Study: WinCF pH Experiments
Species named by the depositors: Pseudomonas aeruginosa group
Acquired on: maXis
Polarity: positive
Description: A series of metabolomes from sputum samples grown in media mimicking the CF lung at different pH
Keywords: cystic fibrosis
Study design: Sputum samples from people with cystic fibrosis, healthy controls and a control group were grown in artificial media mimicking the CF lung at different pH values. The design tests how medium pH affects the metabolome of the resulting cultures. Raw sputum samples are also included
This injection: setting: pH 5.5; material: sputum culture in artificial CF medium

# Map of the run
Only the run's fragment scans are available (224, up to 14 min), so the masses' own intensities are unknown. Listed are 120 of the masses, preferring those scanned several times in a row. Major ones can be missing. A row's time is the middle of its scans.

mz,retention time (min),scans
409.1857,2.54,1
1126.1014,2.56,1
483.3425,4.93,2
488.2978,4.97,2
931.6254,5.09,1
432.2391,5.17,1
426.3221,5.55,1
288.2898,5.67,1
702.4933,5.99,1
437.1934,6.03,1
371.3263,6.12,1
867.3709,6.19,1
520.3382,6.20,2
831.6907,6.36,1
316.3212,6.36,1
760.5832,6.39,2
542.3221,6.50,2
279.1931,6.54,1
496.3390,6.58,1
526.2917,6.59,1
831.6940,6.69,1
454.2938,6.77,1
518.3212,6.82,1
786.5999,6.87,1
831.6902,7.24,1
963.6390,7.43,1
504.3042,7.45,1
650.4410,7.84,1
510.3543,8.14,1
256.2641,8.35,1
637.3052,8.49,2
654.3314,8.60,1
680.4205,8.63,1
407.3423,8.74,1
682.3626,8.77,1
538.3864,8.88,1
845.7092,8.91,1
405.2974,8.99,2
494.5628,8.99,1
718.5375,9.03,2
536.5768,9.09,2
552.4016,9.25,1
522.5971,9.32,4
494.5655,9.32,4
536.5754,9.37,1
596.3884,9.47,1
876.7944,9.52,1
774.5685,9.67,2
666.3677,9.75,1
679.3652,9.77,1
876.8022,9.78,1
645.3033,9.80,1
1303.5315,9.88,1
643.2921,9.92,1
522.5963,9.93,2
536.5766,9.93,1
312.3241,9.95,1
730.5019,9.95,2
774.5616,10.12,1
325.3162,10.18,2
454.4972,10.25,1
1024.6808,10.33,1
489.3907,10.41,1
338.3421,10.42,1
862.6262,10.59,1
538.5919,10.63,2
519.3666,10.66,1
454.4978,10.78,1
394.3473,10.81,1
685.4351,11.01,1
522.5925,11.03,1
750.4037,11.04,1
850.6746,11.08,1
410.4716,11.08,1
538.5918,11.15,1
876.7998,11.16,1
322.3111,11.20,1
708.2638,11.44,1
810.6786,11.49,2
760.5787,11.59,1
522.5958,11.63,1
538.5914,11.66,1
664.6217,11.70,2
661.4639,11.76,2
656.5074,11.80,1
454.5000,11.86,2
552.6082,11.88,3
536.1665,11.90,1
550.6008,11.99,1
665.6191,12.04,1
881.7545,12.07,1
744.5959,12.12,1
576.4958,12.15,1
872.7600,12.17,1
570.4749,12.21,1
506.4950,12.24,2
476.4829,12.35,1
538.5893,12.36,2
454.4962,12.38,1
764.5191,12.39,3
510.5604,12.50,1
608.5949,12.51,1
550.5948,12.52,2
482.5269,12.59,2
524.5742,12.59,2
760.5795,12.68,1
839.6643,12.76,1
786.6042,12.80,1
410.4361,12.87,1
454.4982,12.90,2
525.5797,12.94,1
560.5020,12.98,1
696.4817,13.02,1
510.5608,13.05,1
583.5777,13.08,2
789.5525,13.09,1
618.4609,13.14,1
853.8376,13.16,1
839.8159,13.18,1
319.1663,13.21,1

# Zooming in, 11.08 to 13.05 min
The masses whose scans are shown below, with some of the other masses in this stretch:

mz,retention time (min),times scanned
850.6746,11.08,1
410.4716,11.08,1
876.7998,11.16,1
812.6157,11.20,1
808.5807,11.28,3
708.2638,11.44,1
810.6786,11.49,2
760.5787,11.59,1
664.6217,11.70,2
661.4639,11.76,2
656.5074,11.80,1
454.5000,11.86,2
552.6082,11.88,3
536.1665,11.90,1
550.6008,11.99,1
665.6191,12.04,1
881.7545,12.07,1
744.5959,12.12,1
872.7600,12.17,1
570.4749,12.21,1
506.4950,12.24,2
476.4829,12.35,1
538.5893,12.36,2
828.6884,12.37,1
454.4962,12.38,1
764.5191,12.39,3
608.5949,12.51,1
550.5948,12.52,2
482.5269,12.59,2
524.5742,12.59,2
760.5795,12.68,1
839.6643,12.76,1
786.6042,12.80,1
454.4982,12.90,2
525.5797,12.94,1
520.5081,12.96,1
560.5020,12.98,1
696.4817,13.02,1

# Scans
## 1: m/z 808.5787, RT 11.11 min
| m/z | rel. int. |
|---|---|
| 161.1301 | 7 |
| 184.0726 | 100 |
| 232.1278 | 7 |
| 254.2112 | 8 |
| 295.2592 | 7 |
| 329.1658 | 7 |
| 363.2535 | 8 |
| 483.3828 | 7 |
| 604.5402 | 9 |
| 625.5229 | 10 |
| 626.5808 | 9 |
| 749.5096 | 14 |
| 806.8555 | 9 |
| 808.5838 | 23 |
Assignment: Best ion formula, uncertain: C44H84NNaO8P+. This ion alone may not settle the call.
Fragment ions: 254.2112 C15H28NO2+; 295.2592 C17H36NaO2+; 363.2535 C22H35O4+; 749.5096 C41H75NaO8P+ (loss of C3H9N); 808.5838 precursor

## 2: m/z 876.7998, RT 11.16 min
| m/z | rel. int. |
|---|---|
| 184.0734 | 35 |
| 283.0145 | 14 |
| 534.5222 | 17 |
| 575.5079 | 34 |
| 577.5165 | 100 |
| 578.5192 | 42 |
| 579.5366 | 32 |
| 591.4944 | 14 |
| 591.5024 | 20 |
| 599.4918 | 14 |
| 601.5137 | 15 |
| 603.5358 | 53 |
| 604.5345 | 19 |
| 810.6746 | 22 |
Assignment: The ion is best explained as C55H106NO6+.
Fragment ions: 534.5222 C35H68NO2+; 577.5165 C37H69O4+; 579.5366 C37H71O4+; 591.4944 C37H67O5+; 603.5358 C39H71O4+

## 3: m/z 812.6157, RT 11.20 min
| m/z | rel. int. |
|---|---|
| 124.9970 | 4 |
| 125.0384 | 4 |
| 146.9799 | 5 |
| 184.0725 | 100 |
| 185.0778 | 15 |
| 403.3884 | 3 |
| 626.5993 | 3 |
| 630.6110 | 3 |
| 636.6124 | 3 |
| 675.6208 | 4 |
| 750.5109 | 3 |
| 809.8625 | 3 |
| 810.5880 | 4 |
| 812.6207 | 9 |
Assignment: Ion C46H87NO8P+, likely [M+H]+ of C46H86NO8P; structure open.
Fragment ions: 184.0725 C5H15NO4P+; 812.6207 precursor

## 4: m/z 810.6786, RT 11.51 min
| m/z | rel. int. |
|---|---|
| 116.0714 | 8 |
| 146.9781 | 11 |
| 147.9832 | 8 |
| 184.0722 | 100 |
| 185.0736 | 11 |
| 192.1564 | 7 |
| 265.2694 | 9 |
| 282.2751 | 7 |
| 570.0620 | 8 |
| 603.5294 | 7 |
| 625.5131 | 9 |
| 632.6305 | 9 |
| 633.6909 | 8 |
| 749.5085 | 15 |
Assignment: By mass alone: 116.0714 C5H10NO2+. No formula scored well. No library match.

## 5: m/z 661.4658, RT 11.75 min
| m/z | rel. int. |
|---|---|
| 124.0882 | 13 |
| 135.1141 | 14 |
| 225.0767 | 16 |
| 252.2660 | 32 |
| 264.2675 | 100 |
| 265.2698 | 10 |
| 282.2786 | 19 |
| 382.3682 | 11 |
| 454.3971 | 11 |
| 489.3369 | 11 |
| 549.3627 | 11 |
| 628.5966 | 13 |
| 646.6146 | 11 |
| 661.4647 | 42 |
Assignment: Best ion formula, uncertain: C37H66NaO8+. This ion alone may not settle the call. Some main peaks are unassigned, so the spectrum may be mixed.

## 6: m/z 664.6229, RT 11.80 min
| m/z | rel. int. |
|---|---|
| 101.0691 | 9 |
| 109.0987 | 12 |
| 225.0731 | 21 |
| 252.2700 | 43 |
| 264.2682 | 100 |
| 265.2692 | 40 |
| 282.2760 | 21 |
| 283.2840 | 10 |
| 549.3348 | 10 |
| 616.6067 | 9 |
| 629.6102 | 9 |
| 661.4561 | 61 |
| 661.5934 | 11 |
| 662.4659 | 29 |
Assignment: Best ion formula, uncertain: C42H82NO4+. A better scan would help confirm this. Some main peaks are unassigned, so the spectrum may be mixed.

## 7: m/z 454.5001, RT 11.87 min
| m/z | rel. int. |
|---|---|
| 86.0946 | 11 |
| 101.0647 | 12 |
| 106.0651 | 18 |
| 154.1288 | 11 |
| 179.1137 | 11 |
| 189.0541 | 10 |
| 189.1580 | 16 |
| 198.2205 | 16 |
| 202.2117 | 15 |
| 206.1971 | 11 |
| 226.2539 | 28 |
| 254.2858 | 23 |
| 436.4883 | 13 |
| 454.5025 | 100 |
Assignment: Neutral losses: H2O to 436.4883. By mass alone: 106.0651 C7H8N+. No formula scored well. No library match.

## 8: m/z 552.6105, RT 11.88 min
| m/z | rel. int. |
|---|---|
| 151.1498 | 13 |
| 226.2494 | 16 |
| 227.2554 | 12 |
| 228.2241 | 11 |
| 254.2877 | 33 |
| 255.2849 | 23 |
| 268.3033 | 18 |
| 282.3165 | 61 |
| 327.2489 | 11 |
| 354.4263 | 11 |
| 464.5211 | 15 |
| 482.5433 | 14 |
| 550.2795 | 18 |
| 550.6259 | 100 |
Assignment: Best ion formula, uncertain: C37H78NO+. A better scan would help confirm this. Some main peaks are unassigned, so the spectrum may be mixed.

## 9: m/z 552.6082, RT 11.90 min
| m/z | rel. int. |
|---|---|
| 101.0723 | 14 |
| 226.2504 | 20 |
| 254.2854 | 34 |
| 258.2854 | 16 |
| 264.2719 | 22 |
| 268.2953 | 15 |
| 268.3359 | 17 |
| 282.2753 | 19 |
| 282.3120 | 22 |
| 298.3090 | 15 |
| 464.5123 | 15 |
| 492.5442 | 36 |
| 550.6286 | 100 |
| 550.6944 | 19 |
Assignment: Best ion formula, uncertain: C37H78NO+. A better scan would help confirm this. Some main peaks are unassigned, so the spectrum may be mixed.

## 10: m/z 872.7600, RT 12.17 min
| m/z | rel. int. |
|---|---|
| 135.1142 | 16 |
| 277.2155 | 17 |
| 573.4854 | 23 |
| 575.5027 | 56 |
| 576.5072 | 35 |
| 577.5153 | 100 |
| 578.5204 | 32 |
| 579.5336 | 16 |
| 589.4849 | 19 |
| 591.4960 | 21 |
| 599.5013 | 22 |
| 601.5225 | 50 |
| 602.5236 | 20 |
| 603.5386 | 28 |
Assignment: No formula scored well. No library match.

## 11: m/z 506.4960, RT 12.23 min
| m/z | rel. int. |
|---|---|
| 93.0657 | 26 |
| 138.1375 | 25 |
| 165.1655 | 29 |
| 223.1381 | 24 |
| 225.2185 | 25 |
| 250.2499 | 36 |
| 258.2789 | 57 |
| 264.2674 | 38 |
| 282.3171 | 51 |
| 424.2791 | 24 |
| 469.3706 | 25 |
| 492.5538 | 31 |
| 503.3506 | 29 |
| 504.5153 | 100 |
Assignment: [M+H-H2O]+ of Cer 18:1;O2/15:0, C33H65NO3 (rule-based lipid annotation).
Fragment ions: 258.2789 C16H36NO+; 264.2674 C18H34N+

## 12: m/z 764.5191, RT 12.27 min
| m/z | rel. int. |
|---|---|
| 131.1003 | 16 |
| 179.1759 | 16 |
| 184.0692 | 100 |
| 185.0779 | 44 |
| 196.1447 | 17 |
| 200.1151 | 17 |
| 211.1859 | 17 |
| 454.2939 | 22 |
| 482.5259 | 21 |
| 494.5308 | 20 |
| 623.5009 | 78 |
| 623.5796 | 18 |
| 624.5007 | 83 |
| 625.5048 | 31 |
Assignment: Best ion formula, uncertain: C43H75NO8P+.

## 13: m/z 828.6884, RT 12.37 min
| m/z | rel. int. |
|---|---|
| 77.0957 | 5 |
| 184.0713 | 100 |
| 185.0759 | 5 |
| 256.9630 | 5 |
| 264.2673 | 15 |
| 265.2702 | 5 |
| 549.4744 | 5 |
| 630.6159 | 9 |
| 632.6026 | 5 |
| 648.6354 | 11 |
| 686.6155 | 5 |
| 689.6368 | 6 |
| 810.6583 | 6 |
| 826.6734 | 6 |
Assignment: Level 3: PC O-40:2 | C48H94NO7P | [M+H]+.
Fragment ions: 264.2673 C18H34N+; 630.6159 C42H80NO2+

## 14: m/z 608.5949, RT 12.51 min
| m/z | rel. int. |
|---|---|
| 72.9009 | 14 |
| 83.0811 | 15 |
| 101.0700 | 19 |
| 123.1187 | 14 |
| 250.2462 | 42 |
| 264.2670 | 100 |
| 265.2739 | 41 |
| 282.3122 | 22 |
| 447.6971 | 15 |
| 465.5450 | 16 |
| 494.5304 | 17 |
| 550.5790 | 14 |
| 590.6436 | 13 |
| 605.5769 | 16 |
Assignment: [M+H]+ of Cer 18:1;O2/21:0, C39H77NO3 (rule-based lipid annotation).
Fragment ions: 264.2670 C18H34N+; 494.5304 C33H68NO+

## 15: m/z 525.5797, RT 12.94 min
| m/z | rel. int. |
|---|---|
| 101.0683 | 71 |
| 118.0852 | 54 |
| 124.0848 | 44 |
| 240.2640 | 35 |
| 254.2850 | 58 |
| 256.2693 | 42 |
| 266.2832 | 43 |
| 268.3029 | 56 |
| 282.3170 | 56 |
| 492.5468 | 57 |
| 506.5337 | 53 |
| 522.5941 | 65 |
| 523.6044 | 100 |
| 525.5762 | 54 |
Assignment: By mass alone: 118.0852 C5H12NO2+. No formula scored well. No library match.

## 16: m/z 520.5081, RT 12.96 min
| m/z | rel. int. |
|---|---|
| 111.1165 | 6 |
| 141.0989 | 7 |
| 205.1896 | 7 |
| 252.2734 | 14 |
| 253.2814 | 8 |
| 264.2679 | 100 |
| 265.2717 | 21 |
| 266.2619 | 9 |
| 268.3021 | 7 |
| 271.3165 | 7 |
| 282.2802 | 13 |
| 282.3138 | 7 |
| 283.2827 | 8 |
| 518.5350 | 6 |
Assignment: Fragments are those of a ceramide. Mass fits Cer 18:1;O2/16:0, C34H67NO3, as [M+H-H2O]+.
Fragment ions: 111.1165 C8H15+; 264.2679 C18H34N+; 282.2802 C18H36NO+; 282.3138 C19H40N+

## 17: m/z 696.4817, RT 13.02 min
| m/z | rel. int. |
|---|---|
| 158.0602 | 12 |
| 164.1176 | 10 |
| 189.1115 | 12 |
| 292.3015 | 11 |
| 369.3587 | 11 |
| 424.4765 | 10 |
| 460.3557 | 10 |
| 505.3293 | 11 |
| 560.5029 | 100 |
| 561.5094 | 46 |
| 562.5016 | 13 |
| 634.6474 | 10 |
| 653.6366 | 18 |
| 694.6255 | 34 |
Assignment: By mass alone: 164.1176 C9H14N3+. No formula scored well. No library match.

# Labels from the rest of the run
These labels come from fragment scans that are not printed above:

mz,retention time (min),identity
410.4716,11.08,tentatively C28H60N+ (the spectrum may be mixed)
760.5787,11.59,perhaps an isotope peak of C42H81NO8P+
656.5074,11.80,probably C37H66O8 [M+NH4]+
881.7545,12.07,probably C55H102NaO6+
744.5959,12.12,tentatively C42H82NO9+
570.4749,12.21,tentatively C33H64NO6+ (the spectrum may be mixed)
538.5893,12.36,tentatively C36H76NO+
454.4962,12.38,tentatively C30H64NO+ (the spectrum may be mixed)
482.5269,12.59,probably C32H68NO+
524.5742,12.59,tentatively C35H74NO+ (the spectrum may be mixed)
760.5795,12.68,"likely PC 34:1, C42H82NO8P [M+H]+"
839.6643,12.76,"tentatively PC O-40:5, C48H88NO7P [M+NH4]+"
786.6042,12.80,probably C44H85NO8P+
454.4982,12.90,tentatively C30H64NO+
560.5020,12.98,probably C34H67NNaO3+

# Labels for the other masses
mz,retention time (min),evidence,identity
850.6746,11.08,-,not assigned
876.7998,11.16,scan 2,C55H106NO6+
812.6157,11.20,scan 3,probably C46H86NO8P [M+H]+
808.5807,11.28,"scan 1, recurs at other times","tentatively C44H84NNaO8P+ (perhaps background, or a peak's tail)"
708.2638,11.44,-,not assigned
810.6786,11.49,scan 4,not assigned
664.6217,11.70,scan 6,tentatively C42H82NO4+ (the spectrum may be mixed)
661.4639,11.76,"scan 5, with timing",probably [M+Na]+ of the molecule that gives 656.5074 (C37H66O8)
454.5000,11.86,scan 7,not assigned
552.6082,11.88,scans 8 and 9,tentatively C37H78NO+ (the spectrum may be mixed)
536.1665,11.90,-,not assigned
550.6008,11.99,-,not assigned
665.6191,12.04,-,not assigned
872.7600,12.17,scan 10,not assigned
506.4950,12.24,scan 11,"Cer 18:1;O2/15:0, C33H65NO3 [M+H-H2O]+"
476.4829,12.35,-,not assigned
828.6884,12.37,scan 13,"PC O-40:2, C48H94NO7P [M+H]+"
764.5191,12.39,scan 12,tentatively C43H75NO8P+
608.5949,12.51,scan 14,"Cer 18:1;O2/21:0, C39H77NO3 [M+H]+"
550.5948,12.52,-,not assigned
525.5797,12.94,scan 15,not assigned
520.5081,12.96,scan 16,"Cer 18:1;O2/16:0, C34H67NO3 [M+H-H2O]+"
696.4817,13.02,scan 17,not assigned

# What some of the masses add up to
- At 11.80 min, 2 masses probably come from one molecule, C37H66O8: 656.5074 [M+NH4]+ and 661.4639 [M+Na]+.